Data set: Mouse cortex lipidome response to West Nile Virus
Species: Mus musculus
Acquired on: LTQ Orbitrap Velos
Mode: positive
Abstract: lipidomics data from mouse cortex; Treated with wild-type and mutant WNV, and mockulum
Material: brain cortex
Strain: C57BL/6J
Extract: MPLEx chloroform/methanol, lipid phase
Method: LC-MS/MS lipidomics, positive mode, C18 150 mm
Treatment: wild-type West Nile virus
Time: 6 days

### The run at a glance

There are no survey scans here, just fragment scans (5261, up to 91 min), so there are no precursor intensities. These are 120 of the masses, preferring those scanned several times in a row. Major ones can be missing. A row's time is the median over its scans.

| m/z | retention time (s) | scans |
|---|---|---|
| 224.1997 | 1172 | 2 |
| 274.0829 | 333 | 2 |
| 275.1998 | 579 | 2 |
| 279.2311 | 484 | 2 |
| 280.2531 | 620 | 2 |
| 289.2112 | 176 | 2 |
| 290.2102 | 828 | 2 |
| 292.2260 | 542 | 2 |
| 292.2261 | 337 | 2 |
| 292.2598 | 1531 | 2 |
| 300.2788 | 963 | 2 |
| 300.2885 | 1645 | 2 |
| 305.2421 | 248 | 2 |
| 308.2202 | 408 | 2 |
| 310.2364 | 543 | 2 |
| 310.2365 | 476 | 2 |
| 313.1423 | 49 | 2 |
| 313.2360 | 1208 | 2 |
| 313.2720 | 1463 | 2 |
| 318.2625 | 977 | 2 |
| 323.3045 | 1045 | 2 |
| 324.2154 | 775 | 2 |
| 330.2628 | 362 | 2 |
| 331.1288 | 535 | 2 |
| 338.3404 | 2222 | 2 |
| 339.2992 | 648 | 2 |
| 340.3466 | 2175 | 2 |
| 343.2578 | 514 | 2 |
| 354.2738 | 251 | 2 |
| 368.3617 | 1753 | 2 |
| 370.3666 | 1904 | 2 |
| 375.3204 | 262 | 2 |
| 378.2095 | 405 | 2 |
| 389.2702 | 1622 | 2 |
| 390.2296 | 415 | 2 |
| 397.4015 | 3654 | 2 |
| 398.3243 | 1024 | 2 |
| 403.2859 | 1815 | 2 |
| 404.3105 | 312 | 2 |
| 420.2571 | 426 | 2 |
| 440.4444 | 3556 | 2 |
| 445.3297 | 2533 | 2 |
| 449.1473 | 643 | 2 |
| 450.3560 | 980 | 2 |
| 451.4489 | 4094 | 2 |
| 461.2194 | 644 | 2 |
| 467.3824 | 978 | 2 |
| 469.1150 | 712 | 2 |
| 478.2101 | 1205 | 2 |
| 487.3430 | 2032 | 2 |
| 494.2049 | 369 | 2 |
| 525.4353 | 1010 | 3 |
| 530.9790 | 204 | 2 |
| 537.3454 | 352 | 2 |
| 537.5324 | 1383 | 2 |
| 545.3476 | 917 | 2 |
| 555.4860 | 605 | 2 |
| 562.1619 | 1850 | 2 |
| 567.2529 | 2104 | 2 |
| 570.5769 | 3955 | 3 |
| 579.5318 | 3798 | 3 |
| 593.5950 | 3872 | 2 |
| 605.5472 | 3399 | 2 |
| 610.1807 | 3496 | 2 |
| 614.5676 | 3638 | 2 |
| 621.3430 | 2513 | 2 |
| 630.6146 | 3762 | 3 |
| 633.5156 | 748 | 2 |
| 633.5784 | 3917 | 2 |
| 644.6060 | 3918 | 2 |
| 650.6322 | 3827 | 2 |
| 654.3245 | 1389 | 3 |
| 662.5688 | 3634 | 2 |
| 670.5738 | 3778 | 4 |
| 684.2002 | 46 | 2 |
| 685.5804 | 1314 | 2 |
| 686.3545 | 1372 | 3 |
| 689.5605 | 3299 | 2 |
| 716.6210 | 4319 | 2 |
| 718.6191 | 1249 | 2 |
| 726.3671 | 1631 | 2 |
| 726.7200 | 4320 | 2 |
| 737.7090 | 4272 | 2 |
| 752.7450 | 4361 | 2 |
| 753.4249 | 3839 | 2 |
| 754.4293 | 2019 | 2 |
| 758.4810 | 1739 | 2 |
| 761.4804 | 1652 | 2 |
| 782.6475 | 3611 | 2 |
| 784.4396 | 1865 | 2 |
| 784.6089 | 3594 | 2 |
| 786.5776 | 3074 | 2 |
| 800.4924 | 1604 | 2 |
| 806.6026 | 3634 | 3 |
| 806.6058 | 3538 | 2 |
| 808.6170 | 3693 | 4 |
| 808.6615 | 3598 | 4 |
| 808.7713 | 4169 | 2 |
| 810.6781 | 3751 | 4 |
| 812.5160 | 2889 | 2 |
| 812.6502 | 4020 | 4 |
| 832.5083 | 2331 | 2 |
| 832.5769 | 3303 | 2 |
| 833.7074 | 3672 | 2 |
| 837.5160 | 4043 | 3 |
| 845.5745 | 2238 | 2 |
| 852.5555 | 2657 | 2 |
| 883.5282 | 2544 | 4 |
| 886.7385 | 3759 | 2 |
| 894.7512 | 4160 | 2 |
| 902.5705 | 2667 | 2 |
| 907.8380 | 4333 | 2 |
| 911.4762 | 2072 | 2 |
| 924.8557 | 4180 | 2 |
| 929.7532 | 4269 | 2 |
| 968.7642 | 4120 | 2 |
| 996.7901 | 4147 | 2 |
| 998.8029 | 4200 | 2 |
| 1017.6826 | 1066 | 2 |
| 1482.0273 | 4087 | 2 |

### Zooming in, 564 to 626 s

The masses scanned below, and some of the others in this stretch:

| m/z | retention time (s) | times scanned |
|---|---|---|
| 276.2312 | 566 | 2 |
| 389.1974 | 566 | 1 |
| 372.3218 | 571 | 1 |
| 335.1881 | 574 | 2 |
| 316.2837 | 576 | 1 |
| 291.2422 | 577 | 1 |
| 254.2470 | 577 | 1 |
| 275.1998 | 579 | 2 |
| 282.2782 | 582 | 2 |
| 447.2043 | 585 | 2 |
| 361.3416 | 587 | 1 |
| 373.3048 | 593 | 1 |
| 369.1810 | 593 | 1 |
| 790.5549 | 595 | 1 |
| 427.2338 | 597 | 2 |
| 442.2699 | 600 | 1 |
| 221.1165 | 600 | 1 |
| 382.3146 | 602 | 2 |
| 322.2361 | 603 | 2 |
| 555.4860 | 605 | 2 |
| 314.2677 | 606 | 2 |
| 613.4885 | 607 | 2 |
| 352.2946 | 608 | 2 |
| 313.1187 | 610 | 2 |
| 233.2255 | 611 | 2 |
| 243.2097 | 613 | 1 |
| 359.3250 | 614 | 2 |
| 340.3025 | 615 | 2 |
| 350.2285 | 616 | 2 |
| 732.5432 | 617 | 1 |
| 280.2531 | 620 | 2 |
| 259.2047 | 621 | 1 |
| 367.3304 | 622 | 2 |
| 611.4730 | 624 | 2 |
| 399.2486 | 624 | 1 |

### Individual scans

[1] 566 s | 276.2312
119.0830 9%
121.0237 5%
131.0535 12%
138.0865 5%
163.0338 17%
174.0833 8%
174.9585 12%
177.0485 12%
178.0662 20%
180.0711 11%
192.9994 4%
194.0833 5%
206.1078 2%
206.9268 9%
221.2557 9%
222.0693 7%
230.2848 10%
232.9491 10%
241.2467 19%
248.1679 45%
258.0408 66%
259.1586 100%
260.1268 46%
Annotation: Ion formula C18H30NO+; adduct and structure open. This scan alone may not settle the call. Much of the strong signal is not assigned to this ion.

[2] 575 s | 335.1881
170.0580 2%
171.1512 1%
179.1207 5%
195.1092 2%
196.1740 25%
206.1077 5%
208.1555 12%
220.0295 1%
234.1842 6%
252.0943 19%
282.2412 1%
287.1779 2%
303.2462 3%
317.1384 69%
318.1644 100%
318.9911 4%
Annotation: Ion formula C19H28ClN2O+; adduct and structure open. This scan alone may not settle the call. Much of the strong signal is not assigned to this ion.

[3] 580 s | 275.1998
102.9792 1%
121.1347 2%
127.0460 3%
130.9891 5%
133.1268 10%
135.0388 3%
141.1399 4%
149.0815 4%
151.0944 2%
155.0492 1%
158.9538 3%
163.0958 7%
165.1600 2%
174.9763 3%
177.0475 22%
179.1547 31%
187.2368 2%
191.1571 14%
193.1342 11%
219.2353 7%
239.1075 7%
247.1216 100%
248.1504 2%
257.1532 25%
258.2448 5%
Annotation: Ion formula C18H27O2+; adduct and structure open. This scan alone may not settle the call. Much of the strong signal is not assigned to this ion.

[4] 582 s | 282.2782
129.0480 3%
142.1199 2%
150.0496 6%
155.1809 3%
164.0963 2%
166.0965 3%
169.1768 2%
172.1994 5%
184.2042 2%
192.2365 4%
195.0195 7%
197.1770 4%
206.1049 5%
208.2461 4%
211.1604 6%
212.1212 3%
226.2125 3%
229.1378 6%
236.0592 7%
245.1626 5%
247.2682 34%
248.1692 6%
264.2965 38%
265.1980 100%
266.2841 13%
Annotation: Tentative composition C18H36NO+. Much of the strong signal is not assigned to this ion.

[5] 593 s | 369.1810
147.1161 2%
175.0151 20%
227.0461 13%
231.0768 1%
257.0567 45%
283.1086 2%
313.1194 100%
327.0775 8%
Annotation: Ranked ion formulas (unconfirmed): C19H30O5P+, score 0.60; C24H26NaO2+, score 0.14. Top candidate: [M+H]+ of C19H29O5P. Assuming C19H30O5P+: assigned product ions: 313.1194 C15H22O5P+, 257.0567 C11H14O5P+, 227.0461 C10H12O4P+, 175.0151 C6H8O4P+. Precursor loses C4H8 to 313.1194.

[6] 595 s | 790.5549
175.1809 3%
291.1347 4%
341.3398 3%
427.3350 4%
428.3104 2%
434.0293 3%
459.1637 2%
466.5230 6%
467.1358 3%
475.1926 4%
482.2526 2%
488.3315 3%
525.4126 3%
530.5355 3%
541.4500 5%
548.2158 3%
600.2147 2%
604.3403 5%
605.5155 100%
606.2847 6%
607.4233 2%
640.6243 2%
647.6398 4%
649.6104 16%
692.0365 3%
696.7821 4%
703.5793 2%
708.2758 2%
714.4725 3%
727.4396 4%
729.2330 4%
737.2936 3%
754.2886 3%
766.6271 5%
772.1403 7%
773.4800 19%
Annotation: Tentative composition C42H81NO10P+. Estimated probability 0.57. Class: Glycerophospholipids.
Peaks:
- 291.1347: C13H24O5P+

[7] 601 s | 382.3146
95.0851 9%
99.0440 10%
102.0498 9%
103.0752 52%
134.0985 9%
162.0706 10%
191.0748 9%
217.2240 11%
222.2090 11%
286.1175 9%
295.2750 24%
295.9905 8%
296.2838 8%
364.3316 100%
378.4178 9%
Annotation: Low-mass fragments fit 103.0752 C5H11O2+, 99.0440 C5H7O2+, 95.0851 C7H11+.

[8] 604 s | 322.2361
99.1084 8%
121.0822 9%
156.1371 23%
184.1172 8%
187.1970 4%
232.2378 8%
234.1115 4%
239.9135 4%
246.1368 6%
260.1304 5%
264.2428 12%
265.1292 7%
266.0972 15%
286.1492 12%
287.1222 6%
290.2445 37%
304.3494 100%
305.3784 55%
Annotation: C19H32NO3+; most likely C19H31NO3 as [M+H]+. No structure assigned. Much of the strong signal is not assigned to this ion.

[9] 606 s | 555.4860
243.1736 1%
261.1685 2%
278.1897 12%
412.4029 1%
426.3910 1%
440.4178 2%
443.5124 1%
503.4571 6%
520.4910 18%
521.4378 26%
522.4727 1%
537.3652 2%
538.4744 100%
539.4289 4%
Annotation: Tentative composition C36H63N2O2+. This scan alone may not settle the call. Much of the strong signal is not assigned to this ion.

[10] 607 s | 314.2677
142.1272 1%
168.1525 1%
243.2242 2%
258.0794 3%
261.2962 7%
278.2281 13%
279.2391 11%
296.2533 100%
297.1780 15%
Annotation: Tentative composition C18H36NO3+.

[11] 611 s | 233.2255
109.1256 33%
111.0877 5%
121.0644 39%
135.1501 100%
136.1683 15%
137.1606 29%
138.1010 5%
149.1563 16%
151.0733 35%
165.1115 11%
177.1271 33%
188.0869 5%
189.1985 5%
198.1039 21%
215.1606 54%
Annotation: Ion formula C17H29+; adduct and structure open. This scan alone may not settle the call. Much of the strong signal is not assigned to this ion.

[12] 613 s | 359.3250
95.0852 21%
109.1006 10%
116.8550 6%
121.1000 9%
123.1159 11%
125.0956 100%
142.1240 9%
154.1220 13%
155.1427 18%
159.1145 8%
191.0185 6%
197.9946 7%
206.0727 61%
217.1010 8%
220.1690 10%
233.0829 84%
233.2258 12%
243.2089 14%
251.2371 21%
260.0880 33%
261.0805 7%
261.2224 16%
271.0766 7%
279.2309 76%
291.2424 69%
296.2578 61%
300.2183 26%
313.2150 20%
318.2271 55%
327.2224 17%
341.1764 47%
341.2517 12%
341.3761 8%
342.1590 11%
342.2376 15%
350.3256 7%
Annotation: Low-mass fragments fit 123.1159 C9H15+, 109.1006 C8H13+, 95.0852 C7H11+.

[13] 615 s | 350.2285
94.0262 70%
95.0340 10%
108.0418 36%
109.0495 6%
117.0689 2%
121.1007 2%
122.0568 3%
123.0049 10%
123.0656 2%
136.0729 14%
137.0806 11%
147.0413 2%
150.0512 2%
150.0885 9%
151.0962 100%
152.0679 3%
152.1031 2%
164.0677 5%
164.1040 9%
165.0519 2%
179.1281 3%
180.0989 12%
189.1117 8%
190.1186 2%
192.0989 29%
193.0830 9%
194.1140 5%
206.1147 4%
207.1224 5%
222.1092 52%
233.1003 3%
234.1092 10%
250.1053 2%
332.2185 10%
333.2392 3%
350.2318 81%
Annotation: Ranked ion formulas (unconfirmed): C18H33NNaO4+, score 0.20.

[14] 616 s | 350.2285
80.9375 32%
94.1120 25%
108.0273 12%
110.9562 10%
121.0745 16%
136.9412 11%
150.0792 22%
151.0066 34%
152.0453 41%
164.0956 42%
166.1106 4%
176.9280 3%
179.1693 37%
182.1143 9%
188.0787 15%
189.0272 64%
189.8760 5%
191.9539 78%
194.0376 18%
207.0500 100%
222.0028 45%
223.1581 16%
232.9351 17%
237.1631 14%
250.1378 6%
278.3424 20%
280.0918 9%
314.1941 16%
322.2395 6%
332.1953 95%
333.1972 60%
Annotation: Tentative composition C18H33NNaO4+. This scan alone may not settle the call.

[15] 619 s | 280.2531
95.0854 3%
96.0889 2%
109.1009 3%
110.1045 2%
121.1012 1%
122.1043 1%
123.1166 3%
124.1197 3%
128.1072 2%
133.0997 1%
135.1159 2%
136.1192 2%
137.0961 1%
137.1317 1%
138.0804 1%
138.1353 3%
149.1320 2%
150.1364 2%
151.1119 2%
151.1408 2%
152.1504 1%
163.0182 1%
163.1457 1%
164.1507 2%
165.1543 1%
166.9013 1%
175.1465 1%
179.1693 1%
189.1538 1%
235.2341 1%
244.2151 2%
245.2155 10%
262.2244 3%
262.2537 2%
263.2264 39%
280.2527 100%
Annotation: Precursor loses NH3 to 263.2264.

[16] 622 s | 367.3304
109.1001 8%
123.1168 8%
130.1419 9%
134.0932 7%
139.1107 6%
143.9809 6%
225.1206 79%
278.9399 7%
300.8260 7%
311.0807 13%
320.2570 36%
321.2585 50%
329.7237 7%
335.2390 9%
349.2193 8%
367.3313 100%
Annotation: Low-mass fragments fit 123.1168 C9H15+, 109.1001 C8H13+.

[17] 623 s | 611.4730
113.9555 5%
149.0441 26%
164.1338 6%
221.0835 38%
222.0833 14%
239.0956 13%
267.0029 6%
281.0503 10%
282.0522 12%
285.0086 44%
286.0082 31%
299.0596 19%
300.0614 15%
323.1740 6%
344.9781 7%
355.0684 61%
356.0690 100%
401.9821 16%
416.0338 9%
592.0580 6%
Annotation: Reads as siloxane background ion. Estimated probability 0.95.

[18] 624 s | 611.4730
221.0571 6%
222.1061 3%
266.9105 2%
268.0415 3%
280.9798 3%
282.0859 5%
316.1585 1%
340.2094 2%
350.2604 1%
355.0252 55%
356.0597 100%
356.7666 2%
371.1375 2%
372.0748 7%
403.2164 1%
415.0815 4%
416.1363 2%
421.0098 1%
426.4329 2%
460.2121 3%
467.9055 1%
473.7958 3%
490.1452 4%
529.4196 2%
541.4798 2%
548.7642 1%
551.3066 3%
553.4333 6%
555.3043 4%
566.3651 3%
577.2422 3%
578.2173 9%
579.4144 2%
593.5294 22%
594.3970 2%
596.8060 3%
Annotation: Reads as siloxane background ion. This scan alone may not settle the call. Estimated probability 0.93.

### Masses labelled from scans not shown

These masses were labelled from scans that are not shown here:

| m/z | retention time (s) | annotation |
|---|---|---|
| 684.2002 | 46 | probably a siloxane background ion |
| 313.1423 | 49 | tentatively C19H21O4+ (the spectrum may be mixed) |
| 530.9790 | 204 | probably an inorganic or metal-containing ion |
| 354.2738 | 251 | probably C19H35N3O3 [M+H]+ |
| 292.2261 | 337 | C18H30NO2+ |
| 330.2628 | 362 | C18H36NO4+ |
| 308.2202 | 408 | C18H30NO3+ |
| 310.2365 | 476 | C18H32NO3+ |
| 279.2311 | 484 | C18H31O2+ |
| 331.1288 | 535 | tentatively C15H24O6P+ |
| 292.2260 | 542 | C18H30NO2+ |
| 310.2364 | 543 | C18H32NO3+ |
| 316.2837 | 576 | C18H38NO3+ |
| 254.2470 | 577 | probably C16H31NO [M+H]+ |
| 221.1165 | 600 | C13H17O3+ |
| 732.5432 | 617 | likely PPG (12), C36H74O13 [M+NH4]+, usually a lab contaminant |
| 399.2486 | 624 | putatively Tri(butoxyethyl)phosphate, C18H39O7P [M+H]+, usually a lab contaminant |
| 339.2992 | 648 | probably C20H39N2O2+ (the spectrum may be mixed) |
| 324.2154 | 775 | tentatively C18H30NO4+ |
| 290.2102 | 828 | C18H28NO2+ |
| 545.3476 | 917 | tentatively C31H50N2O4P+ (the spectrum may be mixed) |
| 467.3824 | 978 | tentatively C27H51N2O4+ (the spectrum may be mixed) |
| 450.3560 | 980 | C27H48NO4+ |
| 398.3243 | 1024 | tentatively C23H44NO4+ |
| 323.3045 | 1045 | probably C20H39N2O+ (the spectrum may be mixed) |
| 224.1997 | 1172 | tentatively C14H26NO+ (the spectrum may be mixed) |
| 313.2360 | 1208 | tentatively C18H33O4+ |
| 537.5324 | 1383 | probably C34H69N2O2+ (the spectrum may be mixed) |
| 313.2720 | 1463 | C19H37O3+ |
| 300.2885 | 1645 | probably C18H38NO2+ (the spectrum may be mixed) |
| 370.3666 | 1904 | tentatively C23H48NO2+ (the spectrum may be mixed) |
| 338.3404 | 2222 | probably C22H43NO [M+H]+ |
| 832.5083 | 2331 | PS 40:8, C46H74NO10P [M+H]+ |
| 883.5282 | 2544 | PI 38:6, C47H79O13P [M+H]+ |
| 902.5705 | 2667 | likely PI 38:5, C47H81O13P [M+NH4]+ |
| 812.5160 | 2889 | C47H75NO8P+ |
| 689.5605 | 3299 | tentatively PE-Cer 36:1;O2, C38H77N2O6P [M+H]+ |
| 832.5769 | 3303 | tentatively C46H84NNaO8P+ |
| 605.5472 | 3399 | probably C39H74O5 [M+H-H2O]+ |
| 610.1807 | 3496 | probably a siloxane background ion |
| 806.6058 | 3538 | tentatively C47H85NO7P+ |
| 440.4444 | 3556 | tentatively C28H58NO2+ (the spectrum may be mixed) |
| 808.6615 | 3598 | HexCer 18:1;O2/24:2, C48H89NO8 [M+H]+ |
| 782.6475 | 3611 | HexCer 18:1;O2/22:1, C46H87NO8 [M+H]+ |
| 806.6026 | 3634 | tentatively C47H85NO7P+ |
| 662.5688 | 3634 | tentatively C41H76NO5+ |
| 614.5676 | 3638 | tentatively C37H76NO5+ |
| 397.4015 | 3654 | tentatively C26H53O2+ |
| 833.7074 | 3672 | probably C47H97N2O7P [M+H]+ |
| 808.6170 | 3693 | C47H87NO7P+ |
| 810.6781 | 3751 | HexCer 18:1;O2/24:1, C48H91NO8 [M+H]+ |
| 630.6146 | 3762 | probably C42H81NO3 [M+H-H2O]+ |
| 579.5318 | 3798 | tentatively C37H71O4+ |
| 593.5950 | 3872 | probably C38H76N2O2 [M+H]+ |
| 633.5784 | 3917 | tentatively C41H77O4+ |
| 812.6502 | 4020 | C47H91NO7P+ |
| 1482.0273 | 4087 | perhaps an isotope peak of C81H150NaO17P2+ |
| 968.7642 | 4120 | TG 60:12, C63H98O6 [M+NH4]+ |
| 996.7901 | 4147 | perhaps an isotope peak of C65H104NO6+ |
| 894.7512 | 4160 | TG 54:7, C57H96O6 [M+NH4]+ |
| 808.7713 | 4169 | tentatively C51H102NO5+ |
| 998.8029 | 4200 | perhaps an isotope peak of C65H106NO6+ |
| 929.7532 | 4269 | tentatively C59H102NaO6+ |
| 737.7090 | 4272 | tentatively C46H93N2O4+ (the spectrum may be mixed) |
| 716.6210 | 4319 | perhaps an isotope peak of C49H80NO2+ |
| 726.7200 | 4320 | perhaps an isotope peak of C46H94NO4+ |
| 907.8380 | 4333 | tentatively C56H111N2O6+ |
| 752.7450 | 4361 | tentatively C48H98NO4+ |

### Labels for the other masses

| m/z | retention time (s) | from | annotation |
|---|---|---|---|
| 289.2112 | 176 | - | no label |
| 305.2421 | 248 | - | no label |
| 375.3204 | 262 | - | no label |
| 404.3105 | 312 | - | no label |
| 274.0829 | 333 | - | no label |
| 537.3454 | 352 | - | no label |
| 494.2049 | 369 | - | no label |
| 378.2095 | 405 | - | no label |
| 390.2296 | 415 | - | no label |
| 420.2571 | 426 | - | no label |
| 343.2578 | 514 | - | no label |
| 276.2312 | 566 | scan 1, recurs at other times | probably C18H30NO+ (the spectrum may be mixed) (perhaps background, or a peak's tail) |
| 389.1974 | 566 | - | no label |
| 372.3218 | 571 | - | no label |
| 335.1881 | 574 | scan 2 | probably C19H28ClN2O+ (the spectrum may be mixed) |
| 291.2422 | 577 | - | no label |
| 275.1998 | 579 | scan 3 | probably C18H27O2+ (the spectrum may be mixed) |
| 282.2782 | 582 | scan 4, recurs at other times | tentatively C18H36NO+ (the spectrum may be mixed) (perhaps background, or a peak's tail) |
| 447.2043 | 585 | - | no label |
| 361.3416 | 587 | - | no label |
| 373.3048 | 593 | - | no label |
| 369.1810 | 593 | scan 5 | no label |
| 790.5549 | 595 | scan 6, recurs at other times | tentatively C42H81NO10P+ (perhaps background, or a peak's tail) |
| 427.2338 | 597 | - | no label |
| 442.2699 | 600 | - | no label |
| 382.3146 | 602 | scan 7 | no label |
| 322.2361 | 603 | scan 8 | probably C19H31NO3 [M+H]+ (the spectrum may be mixed) |
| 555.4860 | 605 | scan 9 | tentatively C36H63N2O2+ (the spectrum may be mixed) |
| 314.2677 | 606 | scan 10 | tentatively C18H36NO3+ |
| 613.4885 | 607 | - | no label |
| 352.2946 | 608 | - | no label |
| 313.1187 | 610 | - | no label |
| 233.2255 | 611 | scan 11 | probably C17H29+ (the spectrum may be mixed) |
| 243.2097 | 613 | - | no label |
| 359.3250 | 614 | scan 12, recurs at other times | no label (perhaps background, or a peak's tail) |
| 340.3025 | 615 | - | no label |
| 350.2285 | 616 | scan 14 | tentatively C18H33NNaO4+ |
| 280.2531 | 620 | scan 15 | no label |
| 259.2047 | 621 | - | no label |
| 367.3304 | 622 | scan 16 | no label |
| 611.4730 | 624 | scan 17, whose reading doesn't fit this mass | no label |
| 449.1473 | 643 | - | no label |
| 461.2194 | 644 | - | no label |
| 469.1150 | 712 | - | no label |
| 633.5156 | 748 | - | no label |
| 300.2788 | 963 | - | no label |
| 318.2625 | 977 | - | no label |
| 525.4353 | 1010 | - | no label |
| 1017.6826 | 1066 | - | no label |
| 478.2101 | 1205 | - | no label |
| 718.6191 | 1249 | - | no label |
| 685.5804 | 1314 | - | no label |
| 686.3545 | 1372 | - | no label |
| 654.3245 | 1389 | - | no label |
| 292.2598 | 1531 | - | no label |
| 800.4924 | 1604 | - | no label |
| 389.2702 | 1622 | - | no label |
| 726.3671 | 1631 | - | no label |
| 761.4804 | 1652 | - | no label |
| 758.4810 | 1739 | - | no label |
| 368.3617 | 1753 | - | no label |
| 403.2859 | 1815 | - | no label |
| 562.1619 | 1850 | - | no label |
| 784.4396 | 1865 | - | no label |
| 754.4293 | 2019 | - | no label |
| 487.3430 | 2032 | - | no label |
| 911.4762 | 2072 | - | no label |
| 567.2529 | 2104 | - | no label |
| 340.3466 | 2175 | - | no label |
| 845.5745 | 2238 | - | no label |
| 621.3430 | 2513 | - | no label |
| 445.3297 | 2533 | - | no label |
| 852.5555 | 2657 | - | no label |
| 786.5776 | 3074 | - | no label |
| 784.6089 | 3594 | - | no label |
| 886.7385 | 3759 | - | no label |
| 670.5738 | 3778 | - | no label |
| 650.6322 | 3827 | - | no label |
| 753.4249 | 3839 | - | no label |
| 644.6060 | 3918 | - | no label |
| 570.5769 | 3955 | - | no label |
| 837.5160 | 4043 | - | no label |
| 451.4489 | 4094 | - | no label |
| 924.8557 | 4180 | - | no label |